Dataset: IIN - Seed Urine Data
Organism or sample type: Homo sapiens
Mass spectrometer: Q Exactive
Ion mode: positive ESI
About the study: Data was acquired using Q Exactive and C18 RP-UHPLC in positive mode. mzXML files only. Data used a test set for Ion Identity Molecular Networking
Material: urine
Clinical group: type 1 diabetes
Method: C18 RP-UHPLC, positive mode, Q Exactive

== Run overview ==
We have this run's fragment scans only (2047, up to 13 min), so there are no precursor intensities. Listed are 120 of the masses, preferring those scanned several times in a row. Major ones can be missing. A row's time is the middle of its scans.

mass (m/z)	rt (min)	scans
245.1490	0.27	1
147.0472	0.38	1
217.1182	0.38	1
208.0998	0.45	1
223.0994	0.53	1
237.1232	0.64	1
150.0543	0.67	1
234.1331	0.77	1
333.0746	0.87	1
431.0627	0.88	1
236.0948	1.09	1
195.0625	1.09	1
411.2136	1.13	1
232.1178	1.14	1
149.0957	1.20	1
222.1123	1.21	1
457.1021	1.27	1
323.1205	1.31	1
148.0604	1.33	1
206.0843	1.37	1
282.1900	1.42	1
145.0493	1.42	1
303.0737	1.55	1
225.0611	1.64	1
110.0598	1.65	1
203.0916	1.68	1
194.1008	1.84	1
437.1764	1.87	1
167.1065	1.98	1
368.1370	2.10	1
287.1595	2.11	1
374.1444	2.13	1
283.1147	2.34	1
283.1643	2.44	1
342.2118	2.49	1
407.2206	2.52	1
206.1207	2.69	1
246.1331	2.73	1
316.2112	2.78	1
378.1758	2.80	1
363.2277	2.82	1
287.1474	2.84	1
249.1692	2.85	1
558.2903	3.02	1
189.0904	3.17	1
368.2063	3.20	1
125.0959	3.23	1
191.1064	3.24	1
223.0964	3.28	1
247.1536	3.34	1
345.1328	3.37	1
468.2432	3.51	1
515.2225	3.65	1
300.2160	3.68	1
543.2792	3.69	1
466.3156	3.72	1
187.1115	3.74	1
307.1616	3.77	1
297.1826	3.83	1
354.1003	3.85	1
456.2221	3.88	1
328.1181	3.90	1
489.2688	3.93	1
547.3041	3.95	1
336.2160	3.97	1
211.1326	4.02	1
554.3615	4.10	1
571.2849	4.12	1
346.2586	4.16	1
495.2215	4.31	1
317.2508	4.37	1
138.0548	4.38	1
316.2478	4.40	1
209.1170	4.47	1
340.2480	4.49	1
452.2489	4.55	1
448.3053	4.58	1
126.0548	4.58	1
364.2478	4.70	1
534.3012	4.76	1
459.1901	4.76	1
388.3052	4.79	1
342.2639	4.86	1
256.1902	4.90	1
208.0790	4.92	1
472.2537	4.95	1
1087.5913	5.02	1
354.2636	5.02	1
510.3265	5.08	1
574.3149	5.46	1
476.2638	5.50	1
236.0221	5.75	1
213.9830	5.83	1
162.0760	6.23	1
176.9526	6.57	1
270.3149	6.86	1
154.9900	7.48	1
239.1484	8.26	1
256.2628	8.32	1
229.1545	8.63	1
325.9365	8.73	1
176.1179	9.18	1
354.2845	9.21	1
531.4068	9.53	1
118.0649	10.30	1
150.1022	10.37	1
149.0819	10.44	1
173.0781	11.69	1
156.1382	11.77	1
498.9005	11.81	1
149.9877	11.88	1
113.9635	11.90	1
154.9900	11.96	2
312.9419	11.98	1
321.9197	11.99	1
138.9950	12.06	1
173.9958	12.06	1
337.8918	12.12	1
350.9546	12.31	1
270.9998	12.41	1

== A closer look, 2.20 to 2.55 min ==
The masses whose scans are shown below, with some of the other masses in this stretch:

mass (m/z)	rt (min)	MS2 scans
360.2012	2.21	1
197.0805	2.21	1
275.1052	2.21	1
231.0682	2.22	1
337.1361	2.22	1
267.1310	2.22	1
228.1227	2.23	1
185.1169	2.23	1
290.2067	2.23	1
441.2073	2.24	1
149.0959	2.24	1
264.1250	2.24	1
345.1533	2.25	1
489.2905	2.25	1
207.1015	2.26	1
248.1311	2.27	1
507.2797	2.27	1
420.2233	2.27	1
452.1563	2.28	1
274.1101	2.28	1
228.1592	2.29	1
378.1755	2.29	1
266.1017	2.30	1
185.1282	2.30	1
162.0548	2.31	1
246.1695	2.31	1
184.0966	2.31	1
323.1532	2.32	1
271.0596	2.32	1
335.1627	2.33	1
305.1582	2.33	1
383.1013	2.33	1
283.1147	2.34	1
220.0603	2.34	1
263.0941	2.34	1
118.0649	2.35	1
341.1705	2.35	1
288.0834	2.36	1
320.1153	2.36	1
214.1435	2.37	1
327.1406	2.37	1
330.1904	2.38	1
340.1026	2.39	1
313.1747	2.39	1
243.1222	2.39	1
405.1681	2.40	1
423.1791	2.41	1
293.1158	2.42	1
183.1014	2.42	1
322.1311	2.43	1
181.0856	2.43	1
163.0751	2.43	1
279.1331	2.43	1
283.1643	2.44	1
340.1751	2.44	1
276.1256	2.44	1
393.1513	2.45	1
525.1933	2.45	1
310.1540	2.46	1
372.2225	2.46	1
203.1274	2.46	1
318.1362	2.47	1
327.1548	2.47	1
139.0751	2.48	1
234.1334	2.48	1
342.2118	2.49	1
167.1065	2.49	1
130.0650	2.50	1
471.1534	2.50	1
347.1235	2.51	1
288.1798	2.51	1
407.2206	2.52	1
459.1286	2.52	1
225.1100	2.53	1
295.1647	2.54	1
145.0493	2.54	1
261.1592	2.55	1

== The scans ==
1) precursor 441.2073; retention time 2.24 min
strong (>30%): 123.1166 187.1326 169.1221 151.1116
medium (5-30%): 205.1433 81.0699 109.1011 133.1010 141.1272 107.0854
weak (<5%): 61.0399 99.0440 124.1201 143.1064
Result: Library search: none. No formula scored well. Small ions: 169.1221 C10H17O2+, 151.1116 C10H15O+, 141.1272 C9H17O+, 133.1010 C10H13+, 123.1166 C9H15+, 109.1011 C8H13+, 107.0854 C8H11+, 81.0699 C6H9+.

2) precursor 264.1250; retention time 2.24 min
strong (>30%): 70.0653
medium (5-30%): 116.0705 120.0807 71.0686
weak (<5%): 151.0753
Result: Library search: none. Formula candidates: C11H22NO4S+, score 0.60. Top candidate: [M+H]+ of C11H21NO4S. Assuming C11H22NO4S+: fragments: 120.0807 C8H10N+, 116.0705 C5H10NO2+, 70.0653 C4H8N+.

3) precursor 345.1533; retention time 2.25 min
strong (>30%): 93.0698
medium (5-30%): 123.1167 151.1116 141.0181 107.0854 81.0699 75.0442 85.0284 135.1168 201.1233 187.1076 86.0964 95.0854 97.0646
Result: Ion formula probably C16H25O8+.
Assigned peaks:
m/z 75.0442 C3H7O2+
m/z 81.0699 C6H9+
m/z 85.0284 C4H5O2+
m/z 93.0698 C7H9+
m/z 95.0854 C7H11+
m/z 97.0646 C6H9O+
m/z 107.0854 C8H11+
m/z 123.1167 C9H15+
m/z 135.1168 C10H15+
m/z 141.0181 C6H5O4+
m/z 151.1116 C10H15O+

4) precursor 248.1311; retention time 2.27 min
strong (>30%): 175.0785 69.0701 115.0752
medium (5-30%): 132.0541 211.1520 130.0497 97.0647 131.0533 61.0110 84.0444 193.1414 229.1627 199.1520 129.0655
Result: Ion formula probably C11H22NO3S+.
Assigned peaks:
m/z 61.0110 C2H5S+
m/z 69.0701 C5H9+
m/z 84.0444 C4H6NO+
m/z 97.0647 C6H9O+
m/z 115.0752 C6H11O2+
m/z 130.0497 C5H8NO3+
m/z 131.0533 C6H11OS+
m/z 175.0785 C8H15O2S+ loss of C3H7NO

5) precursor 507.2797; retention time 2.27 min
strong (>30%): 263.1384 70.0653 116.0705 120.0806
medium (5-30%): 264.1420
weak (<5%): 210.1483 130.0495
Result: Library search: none. No formula scored well. Small ions: 120.0806 C8H10N+, 116.0705 C5H10NO2+, 70.0653 C4H8N+.

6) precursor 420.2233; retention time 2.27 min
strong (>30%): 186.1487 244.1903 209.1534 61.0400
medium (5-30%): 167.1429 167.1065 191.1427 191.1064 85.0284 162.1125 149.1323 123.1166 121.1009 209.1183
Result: Ion formula probably C19H34NO9+. A better scan would help confirm this.
Assigned peaks:
m/z 85.0284 C4H5O2+
m/z 121.1009 C9H13+
m/z 123.1166 C9H15+
m/z 149.1323 C11H17+
m/z 162.1125 C7H16NO3+
m/z 167.1065 C10H15O2+
m/z 167.1429 C11H19O+
m/z 186.1487 C10H20NO2+
m/z 191.1064 C12H15O2+
m/z 191.1427 C13H19O+
m/z 209.1534 C13H21O2+
m/z 244.1903 C13H26NO3+

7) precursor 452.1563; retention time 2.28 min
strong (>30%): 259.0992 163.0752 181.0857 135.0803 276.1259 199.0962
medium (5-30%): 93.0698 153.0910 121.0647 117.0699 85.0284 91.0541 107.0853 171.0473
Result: Ion formula probably C18H30NO10S+.
Assigned peaks:
m/z 85.0284 C4H5O2+
m/z 91.0541 C7H7+
m/z 93.0698 C7H9+
m/z 107.0853 C8H11+
m/z 117.0699 C9H9+
m/z 121.0647 C8H9O+
m/z 135.0803 C9H11O+
m/z 153.0910 C9H13O2+
m/z 163.0752 C10H11O2+
m/z 171.0473 C8H11O2S+
m/z 181.0857 C10H13O3+
m/z 199.0962 C10H15O4+
m/z 259.0992 C12H19O4S+
m/z 276.1259 C12H22NO4S+

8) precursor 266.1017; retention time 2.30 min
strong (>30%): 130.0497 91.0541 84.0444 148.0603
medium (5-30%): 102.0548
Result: Level 2: N-Phenylacetylglutamic acid | C13H15NO5 | [M+H]+ | O=C(O)CCC(NC(=O)Cc1ccccc1)C(=O)O. (Organic acids and derivatives > Carboxylic acids and derivatives).
Assigned peaks:
m/z 84.0444 C4H6NO+
m/z 91.0541 C7H7+ benzyl/tropylium
m/z 102.0548 C4H8NO2+
m/z 130.0497 C5H8NO3+
m/z 148.0603 C5H10NO4+ (piece *NC(CCC(=O)O)C(=O)O)

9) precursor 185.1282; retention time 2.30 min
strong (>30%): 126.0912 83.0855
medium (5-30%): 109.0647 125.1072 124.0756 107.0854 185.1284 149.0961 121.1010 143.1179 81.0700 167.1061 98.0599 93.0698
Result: Ion C9H17N2O2+, likely [M+H]+ of C9H16N2O2; structure open.
Assigned peaks:
m/z 81.0700 C6H9+
m/z 83.0855 C6H11+
m/z 93.0698 C7H9+ loss of C2H8N2O2
m/z 98.0599 C5H8NO+ loss of C4H9NO
m/z 107.0854 C8H11+ loss of CH6N2O2
m/z 109.0647 C7H9O+ loss of C2H8N2O
m/z 124.0756 C7H10NO+ loss of C2H7NO
m/z 125.1072 C7H13N2+ loss of C2H4O2
m/z 126.0912 C7H12NO+ loss of C2H5NO
m/z 143.1179 C7H15N2O+ loss of C2H2O
m/z 185.1284 C9H17N2O2+ (precursor)
Chance of each structure for C9H16N2O2 [M+H]+:
N-[3-(2-oxopyrrolidin-1-yl)propyl]acetamide, CC(=O)NCCCN1CCCC1=O 41%
something else 59%

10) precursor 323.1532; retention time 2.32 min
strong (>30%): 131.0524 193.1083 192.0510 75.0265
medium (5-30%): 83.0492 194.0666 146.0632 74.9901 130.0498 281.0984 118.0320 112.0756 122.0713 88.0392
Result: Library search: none. No formula scored well. Small ions: 122.0713 C6H8N3+, 112.0756 C6H10NO+, 88.0392 C3H6NO2+, 83.0492 C5H7O+.

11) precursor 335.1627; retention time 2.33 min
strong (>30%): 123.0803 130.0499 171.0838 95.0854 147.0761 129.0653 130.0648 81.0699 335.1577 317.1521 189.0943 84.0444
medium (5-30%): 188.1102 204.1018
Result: Ion formula probably C14H27N2O5S+. Class: Carboxylic acids and derivatives.
Assigned peaks:
m/z 81.0699 C6H9+
m/z 84.0444 C4H6NO+
m/z 95.0854 C7H11+
m/z 123.0803 C8H11O+
m/z 129.0653 C5H9N2O2+
m/z 130.0499 C5H8NO3+
m/z 130.0648 C9H8N+
m/z 147.0761 C5H11N2O3+
m/z 171.0838 C9H15OS+
m/z 188.1102 C9H18NOS+
m/z 189.0943 C9H17O2S+
m/z 204.1018 C12H14NO2+
m/z 317.1521 C14H25N2O4S+ loss of H2O

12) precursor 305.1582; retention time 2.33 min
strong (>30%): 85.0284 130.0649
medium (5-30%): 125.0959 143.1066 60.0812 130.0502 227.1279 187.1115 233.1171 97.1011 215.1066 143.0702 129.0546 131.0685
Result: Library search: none. No formula scored well. Precursor loses C6H10O5 to 143.1066, C6H12O6 to 125.0959. Small ions: 143.1066 C8H15O2+, 143.0702 C7H11O3+, 130.0502 C5H8NO3+, 129.0546 C6H9O3+, 125.0959 C8H13O+, 97.1011 C7H13+, 85.0284 C4H5O2+, 60.0812 C3H10N+.

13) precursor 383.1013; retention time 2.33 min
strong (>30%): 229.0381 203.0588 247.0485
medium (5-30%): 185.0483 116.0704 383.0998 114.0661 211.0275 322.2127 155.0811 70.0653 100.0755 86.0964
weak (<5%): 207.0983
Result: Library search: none. Formula candidates: C15H19N4O6S+, score 0.49. Small ions: 116.0704 C5H10NO2+, 114.0661 C4H8N3O+, 100.0755 C5H10NO+, 86.0964 C5H12N+, 70.0653 C4H8N+.

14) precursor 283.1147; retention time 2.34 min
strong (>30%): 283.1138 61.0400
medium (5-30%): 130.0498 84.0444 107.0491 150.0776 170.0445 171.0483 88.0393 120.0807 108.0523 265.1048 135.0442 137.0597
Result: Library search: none. No formula scored well. Precursor loses H2O to 265.1048. Small ions: 130.0498 C5H8NO3+, 120.0807 C8H10N+, 107.0491 C7H7O+, 88.0393 C3H6NO2+, 84.0444 C4H6NO+.

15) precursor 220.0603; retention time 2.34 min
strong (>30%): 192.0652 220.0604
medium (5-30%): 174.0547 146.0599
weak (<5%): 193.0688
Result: [M+H]+ of C11H9NO4; best candidate, uncertain: 4-hydroxy-8-methoxyquinoline-2-carboxylic acid, COc1cccc2c(O)cc(C(=O)O)nc12. Class: Quinolines and derivatives.
Assigned peaks:
m/z 146.0599 C9H8NO+ loss of C2H2O3
m/z 174.0547 C10H8NO2+ loss of CH2O2
m/z 192.0652 C10H10NO3+ loss of CO
m/z 220.0604 C11H10NO4+ (precursor)
Chance of each structure for C11H9NO4 [M+H]+:
4-hydroxy-8-methoxyquinoline-2-carboxylic acid, COc1cccc2c(O)cc(C(=O)O)nc12 56%
something else 44%

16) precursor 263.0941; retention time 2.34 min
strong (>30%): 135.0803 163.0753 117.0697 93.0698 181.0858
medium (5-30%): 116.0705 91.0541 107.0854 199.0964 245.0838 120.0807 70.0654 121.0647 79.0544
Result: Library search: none. Formula candidates: C14H16ClN2O+, score 0.65; C13H16N2O2P+, score 0.08. Top candidate: [M+H]+ of C14H15ClN2O. Assuming C14H16ClN2O+: assigned ions: 245.0838 C14H14ClN2+, 135.0803 C9H11O+, 121.0647 C8H9O+, 120.0807 C8H10N+, 117.0697 C9H9+, 107.0854 C8H11+, 93.0698 C7H9+, 91.0541 C7H7+, 79.0544 C6H7+, 70.0654 C4H8N+. Precursor loses H2O to 245.0838.

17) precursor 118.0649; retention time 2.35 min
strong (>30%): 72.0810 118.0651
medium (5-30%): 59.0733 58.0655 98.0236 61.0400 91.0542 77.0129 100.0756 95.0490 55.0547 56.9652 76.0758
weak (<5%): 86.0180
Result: Ion formula probably C8H8N+. Possibly formed in the source.

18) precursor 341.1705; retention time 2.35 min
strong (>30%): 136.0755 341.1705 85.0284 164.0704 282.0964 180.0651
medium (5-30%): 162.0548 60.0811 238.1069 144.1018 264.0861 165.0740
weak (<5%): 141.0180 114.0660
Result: Ion formula probably C16H25N2O6+.
Assigned peaks:
m/z 60.0811 C3H10N+
m/z 85.0284 C4H5O2+
m/z 136.0755 C8H10NO+
m/z 141.0180 C6H5O4+
m/z 144.1018 C7H14NO2+
m/z 162.0548 C9H8NO2+
m/z 164.0704 C9H10NO2+
m/z 180.0651 C9H10NO3+
m/z 238.1069 C12H16NO4+
m/z 264.0861 C13H14NO5+
m/z 282.0964 C13H16NO6+ loss of C3H9N
m/z 341.1705 C16H25N2O6+ (precursor)

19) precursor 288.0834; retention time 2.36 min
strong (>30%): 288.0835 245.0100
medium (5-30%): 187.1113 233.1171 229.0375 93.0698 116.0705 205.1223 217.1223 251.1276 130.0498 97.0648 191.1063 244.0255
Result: Elutes with scan 8, and together they fit one molecule, C13H15NO5, as [M+H]+ there and [M+Na]+ here. So this ion is probably C13H15NNaO5+.

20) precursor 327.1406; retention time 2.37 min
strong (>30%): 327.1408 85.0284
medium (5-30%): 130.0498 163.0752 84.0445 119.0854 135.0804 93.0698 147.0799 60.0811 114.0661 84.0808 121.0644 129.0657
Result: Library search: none. Formula candidates: C12H19N6O5+, score 0.86. Top candidate: [M+H]+ of C12H18N6O5. Assuming C12H19N6O5+: fragment formulas: 130.0498 C5H8NO3+, 129.0657 C5H9N2O2+, 121.0644 C8H9O+, 114.0661 C4H8N3O+, 93.0698 C7H9+, 85.0284 C4H5O2+, 84.0808 C5H10N+, 84.0445 C4H6NO+, 60.0811 C3H10N+.

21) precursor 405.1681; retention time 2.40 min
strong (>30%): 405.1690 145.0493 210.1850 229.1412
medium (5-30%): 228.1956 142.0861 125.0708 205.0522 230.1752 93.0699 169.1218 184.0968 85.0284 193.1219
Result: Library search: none. No formula scored well. Small ions: 142.0861 C7H12NO2+, 125.0708 C6H9N2O+, 93.0699 C7H9+, 85.0284 C4H5O2+.

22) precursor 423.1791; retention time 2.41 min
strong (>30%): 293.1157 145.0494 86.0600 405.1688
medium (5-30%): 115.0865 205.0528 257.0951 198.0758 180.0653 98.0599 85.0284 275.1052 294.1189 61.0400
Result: [M+H]+ of C17H30N2O8S; best candidate, uncertain: CC(C)(CO)C(O)C(=O)NCCC(=O)NCCSC(=O)CC(O)CCC(=O)O.
Assigned peaks:
m/z 85.0284 C4H5O2+
m/z 86.0600 C4H8NO+
m/z 98.0599 C5H8NO+
m/z 115.0865 C5H11N2O+
m/z 145.0494 C6H9O4+
m/z 180.0653 C9H10NO3+
m/z 198.0758 C9H12NO4+
m/z 205.0528 C8H13O4S+
m/z 257.0951 C11H17N2O3S+
m/z 275.1052 C11H19N2O4S+
m/z 293.1157 C11H21N2O5S+
m/z 405.1688 C17H29N2O7S+ loss of H2O
Chance of each structure for C17H30N2O8S [M+H]+:
CC(C)(CO)C(O)C(=O)NCCC(=O)NCCSC(=O)CC(O)CCC(=O)O 66%
something else 34%

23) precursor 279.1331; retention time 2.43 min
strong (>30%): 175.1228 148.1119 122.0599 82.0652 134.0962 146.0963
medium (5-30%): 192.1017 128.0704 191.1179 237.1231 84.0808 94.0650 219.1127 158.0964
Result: Ion formula probably C14H19N2O4+.
Assigned peaks:
m/z 82.0652 C5H8N+
m/z 84.0808 C5H10N+
m/z 94.0650 C6H8N+
m/z 122.0599 C7H8NO+
m/z 128.0704 C6H10NO2+
m/z 134.0962 C9H12N+
m/z 146.0963 C10H12N+
m/z 148.1119 C10H14N+
m/z 158.0964 C11H12N+
m/z 175.1228 C11H15N2+
m/z 191.1179 C11H15N2O+ loss of C3H4O3
m/z 192.1017 C11H14NO2+ loss of C3H5NO2
m/z 219.1127 C12H15N2O2+ loss of C2H4O2
m/z 237.1231 C12H17N2O3+ loss of C2H2O

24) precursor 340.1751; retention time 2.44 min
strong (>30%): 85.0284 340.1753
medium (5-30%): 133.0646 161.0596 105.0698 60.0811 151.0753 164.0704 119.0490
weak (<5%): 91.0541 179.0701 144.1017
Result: Composition C17H26NO6+; not identified further. Class: Fatty Acyls.
Assigned peaks:
m/z 60.0811 C3H10N+
m/z 85.0284 C4H5O2+
m/z 91.0541 C7H7+
m/z 105.0698 C8H9+
m/z 119.0490 C8H7O+
m/z 133.0646 C9H9O+
m/z 144.1017 C7H14NO2+
m/z 151.0753 C9H11O2+
m/z 161.0596 C10H9O2+
m/z 164.0704 C9H10NO2+
m/z 179.0701 C10H11O3+
m/z 340.1753 C17H26NO6+ (precursor)

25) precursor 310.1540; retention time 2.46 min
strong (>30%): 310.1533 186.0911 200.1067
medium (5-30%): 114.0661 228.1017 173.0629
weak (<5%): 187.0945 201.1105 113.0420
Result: Ion C18H20N3O2+, likely [M+H]+ of C18H19N3O2; structure open. Class: Indoles and derivatives.
Assigned peaks:
m/z 114.0661 C4H8N3O+
m/z 186.0911 C12H12NO+
m/z 200.1067 C13H14NO+
m/z 228.1017 C14H14NO2+ loss of C4H6N2
m/z 310.1533 C18H20N3O2+ (precursor)
Chance of each structure for C18H19N3O2 [M+H]+:
Cc1nccn1CC1CCc2c(c3cccc(O)c3n2C)C1=O 27%
Cc1nccn1CC1CCc2c(c3ccc(O)cc3n2C)C1=O 13%
Cc1nccn1CC1CCc2c(c3cc(O)ccc3n2C)C1=O 10%
something else 50%

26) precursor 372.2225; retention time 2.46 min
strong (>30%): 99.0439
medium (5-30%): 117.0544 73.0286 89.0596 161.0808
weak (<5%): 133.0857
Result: Ion C15H34NO9+, likely [M+NH4]+ of C15H30O9; structure open. Class: Carboxylic acids and derivatives.
Assigned peaks:
m/z 73.0286 C3H5O2+
m/z 89.0596 C4H9O2+
m/z 99.0439 C5H7O2+
m/z 117.0544 C5H9O3+
m/z 133.0857 C6H13O3+
m/z 161.0808 C7H13O4+

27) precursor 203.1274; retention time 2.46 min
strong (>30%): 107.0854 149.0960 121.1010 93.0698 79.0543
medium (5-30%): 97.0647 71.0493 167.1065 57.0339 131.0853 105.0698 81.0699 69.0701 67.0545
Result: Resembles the [M+H]+ spectrum of Decarestrictine D (CC1CC(O)C=CC(O)C(O)CC(=O)O1, m/z 217.1071); the precursor differs by +H2 -O. That gives C10H18O4 ([M+H]+). The scaffold is a hypothesis.
Assigned peaks:
m/z 57.0339 C3H5O+
m/z 67.0545 C5H7+
m/z 69.0701 C5H9+
m/z 71.0493 C4H7O+
m/z 79.0543 C6H7+
m/z 81.0699 C6H9+
m/z 93.0698 C7H9+
m/z 97.0647 C6H9O+
m/z 105.0698 C8H9+
m/z 107.0854 C8H11+
m/z 121.1010 C9H13+
m/z 131.0853 C10H11+
m/z 149.0960 C10H13O+ loss of 3 H2O
m/z 167.1065 C10H15O2+ loss of 2 H2O

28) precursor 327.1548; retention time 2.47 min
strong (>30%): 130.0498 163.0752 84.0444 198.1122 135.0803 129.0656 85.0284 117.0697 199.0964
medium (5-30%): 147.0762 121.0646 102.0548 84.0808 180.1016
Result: Ion C15H23N2O6+, likely [M+H]+ of C15H22N2O6; structure open. Class: Carboxylic acids and derivatives.
Assigned peaks:
m/z 84.0444 C4H6NO+
m/z 84.0808 C5H10N+
m/z 85.0284 C4H5O2+
m/z 102.0548 C4H8NO2+
m/z 117.0697 C9H9+
m/z 121.0646 C8H9O+
m/z 129.0656 C5H9N2O2+
m/z 130.0498 C5H8NO3+
m/z 135.0803 C9H11O+
m/z 147.0762 C5H11N2O3+
m/z 163.0752 C10H11O2+
m/z 180.1016 C10H14NO2+
m/z 198.1122 C10H16NO3+
m/z 199.0964 C10H15O4+

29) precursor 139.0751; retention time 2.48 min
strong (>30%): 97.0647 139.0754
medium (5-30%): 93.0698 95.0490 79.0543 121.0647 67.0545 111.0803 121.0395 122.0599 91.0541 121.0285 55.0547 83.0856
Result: Composition C8H11O2+; not identified further.
Assigned peaks:
m/z 55.0547 C4H7+ loss of C4H4O2
m/z 67.0545 C5H7+ loss of C3H4O2
m/z 79.0543 C6H7+ loss of C2H4O2
m/z 83.0856 C6H11+ loss of C2O2
m/z 91.0541 C7H7+ loss of CH4O2
m/z 93.0698 C7H9+ loss of CH2O2
m/z 95.0490 C6H7O+ loss of C2H4O
m/z 97.0647 C6H9O+ loss of C2H2O
m/z 111.0803 C7H11O+ loss of CO
m/z 121.0647 C8H9O+ loss of H2O
m/z 139.0754 C8H11O2+ (precursor)

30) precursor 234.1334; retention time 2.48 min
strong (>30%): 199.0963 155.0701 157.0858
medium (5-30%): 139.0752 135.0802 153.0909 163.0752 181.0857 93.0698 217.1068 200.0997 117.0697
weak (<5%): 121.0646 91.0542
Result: Composition C10H20NO5+; not identified further.
Assigned peaks:
m/z 93.0698 C7H9+
m/z 117.0697 C9H9+
m/z 121.0646 C8H9O+
m/z 135.0802 C9H11O+
m/z 139.0752 C8H11O2+
m/z 153.0909 C9H13O2+
m/z 155.0701 C8H11O3+
m/z 157.0858 C8H13O3+ loss of C2H7NO2
m/z 163.0752 C10H11O2+
m/z 181.0857 C10H13O3+ loss of 2 H2O + NH3
m/z 199.0963 C10H15O4+ loss of H2O + NH3
m/z 217.1068 C10H17O5+ loss of NH3

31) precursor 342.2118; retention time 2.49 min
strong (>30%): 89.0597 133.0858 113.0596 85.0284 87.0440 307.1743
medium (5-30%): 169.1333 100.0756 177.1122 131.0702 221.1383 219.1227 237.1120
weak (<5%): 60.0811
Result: Ion C14H32NO8+, likely [M+NH4]+ of C14H28O8; structure open. Class: Organooxygen compounds.
Assigned peaks:
m/z 85.0284 C4H5O2+
m/z 87.0440 C4H7O2+
m/z 89.0597 C4H9O2+
m/z 113.0596 C6H9O2+
m/z 131.0702 C6H11O3+
m/z 133.0858 C6H13O3+
m/z 177.1122 C8H17O4+
m/z 221.1383 C10H21O5+
m/z 307.1743 C14H27O7+ loss of H2O + NH3

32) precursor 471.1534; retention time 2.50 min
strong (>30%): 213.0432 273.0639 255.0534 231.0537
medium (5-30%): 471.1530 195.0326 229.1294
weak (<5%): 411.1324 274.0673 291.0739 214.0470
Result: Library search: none. Formula candidates: C19H27N4O8S+, score 0.22.

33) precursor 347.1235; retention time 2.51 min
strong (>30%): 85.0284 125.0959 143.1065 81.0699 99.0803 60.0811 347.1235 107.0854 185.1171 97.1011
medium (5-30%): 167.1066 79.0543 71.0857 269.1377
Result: Ion formula probably C17H19N2O6+. The call may need more than this one scan.
Assigned peaks:
m/z 60.0811 C3H10N+
m/z 71.0857 C5H11+
m/z 79.0543 C6H7+
m/z 81.0699 C6H9+
m/z 85.0284 C4H5O2+
m/z 97.1011 C7H13+
m/z 99.0803 C6H11O+
m/z 107.0854 C8H11+
m/z 125.0959 C8H13O+
m/z 167.1066 C10H15O2+
m/z 347.1235 C17H19N2O6+ (precursor)

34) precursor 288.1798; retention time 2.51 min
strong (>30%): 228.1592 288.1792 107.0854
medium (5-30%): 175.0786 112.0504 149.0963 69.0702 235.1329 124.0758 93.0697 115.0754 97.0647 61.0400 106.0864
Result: Ion formula probably C14H26NO5+.
Assigned peaks:
m/z 69.0702 C5H9+
m/z 93.0697 C7H9+
m/z 97.0647 C6H9O+
m/z 106.0864 C4H12NO2+
m/z 107.0854 C8H11+
m/z 115.0754 C6H11O2+
m/z 124.0758 C7H10NO+
m/z 149.0963 C10H13O+
m/z 228.1592 C12H22NO3+ loss of C2H4O2
m/z 235.1329 C14H19O3+ loss of 2 H2O + NH3
m/z 288.1792 C14H26NO5+ (precursor)

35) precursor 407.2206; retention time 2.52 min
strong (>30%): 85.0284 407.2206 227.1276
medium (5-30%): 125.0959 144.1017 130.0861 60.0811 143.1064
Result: Ion C18H35N2O6S+, likely [M+H]+ of C18H34N2O6S; structure open.
Assigned peaks:
m/z 60.0811 C3H10N+
m/z 85.0284 C4H5O2+
m/z 125.0959 C8H13O+
m/z 130.0861 C6H12NO2+
m/z 143.1064 C8H15O2+
m/z 144.1017 C7H14NO2+
m/z 227.1276 C12H19O4+
m/z 407.2206 C18H35N2O6S+ (precursor)
Chance of each structure for C18H34N2O6S [M+H]+:
CCCCCC(CC(=O)OC(CC(=O)[O-])C[N+](C)(C)C)SCC(N)C(=O)O (in silico) 19%
something else 81%

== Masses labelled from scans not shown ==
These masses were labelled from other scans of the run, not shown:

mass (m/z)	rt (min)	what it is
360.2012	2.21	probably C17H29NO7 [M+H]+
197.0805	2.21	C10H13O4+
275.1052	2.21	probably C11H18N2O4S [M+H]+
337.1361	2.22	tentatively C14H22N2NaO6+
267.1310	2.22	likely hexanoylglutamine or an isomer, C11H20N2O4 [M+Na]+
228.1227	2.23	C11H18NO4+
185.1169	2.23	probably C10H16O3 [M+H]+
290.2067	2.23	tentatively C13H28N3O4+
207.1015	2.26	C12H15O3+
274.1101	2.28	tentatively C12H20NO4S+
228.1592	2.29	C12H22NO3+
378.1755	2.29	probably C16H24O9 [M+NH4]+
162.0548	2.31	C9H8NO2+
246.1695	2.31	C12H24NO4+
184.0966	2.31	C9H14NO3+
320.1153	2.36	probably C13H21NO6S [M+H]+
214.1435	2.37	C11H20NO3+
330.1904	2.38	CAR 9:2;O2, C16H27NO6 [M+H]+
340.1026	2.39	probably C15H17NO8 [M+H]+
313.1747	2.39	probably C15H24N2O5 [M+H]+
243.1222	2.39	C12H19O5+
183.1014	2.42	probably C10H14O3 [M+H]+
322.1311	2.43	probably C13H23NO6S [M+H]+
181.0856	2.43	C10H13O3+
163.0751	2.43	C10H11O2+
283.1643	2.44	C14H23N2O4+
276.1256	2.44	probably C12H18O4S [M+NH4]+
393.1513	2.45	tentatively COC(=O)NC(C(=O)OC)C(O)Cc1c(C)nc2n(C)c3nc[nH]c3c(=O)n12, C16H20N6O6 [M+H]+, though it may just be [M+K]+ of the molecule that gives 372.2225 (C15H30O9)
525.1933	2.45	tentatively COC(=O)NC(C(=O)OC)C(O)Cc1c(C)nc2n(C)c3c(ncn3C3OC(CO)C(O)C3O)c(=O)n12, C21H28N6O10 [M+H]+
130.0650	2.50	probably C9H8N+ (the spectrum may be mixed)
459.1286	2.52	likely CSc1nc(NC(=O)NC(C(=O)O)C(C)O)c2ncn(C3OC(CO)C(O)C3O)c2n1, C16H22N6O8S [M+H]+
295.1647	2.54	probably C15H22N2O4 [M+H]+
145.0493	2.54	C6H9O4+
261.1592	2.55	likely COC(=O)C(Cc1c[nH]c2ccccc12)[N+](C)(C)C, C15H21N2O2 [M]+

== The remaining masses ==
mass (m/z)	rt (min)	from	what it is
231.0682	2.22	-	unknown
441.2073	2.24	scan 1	unknown
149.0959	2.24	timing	probably [M+H-2H2O]+ of the molecule that gives 185.1169 (C10H16O3)
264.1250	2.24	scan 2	unknown
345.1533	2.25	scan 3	tentatively C16H25O8+
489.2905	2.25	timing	probably [2M+H]+ of the molecule that gives 267.1310 (likely hexanoylglutamine or an isomer)
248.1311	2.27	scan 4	tentatively C11H22NO3S+
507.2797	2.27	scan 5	unknown
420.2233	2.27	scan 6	tentatively C19H34NO9+
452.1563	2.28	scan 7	tentatively C18H30NO10S+
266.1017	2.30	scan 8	putatively N-Phenylacetylglutamic acid, C13H15NO5 [M+H]+
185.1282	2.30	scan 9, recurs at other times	probably C9H16N2O2 [M+H]+ (perhaps background, or a peak's tail)
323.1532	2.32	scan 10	unknown
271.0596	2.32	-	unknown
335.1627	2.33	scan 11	tentatively C14H27N2O5S+
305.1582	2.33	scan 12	unknown
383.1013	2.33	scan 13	unknown
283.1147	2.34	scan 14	unknown
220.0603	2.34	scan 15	tentatively 4-hydroxy-8-methoxyquinoline-2-carboxylic acid, C11H9NO4 [M+H]+
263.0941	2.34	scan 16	unknown
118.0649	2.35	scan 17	tentatively C8H8N+
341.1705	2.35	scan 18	tentatively C16H25N2O6+
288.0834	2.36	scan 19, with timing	probably [M+Na]+ of the molecule that gives 266.1017 (putatively N-Phenylacetylglutamic acid)
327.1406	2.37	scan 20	unknown
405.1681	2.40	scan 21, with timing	probably [M+H-H2O]+ of the molecule that gives 423.1791 (C17H30N2O8S)
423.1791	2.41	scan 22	tentatively CC(C)(CO)C(O)C(=O)NCCC(=O)NCCSC(=O)CC(O)CCC(=O)O, C17H30N2O8S [M+H]+
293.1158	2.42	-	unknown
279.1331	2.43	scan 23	tentatively C14H19N2O4+
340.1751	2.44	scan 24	C17H26NO6+
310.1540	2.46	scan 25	probably C18H19N3O2 [M+H]+
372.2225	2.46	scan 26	probably C15H30O9 [M+NH4]+
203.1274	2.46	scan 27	probably C10H18O4 [M+H]+
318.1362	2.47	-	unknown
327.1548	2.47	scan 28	probably C15H22N2O6 [M+H]+
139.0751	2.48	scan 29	C8H11O2+
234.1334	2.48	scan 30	C10H20NO5+
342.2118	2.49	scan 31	probably C14H28O8 [M+NH4]+
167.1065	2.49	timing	probably [M+H-2H2O]+ of the molecule that gives 203.1274 (C10H18O4)
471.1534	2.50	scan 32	unknown
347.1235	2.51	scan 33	tentatively C17H19N2O6+
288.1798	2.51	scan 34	tentatively C14H26NO5+
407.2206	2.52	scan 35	probably C18H34N2O6S [M+H]+
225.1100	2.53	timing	probably [M+Na]+ of the molecule that gives 203.1274 (C10H18O4)

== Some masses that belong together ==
- At 2.22 min, 2 masses probably come from one molecule, likely hexanoylglutamine or an isomer (C11H20N2O4): 267.1310 [M+Na]+ and 489.2905 [2M+H]+.
- At 2.23 min, 2 masses probably come from one molecule, C10H16O3: 185.1169 [M+H]+ and 149.0959 [M+H-2H2O]+.
- At 2.30 min, 2 masses probably come from one molecule, putatively N-Phenylacetylglutamic acid (C13H15NO5): 266.1017 [M+H]+ and 288.0834 [M+Na]+.
- At 2.41 min, 2 masses probably come from one molecule, tentatively CC(C)(CO)C(O)C(=O)NCCC(=O)NCCSC(=O)CC(O)CCC(=O)O (C17H30N2O8S): 423.1791 [M+H]+ and 405.1681 [M+H-H2O]+.
- At 2.46 min, 3 masses probably come from one molecule, C10H18O4: 203.1274 [M+H]+, 225.1100 [M+Na]+ and 167.1065 [M+H-2H2O]+.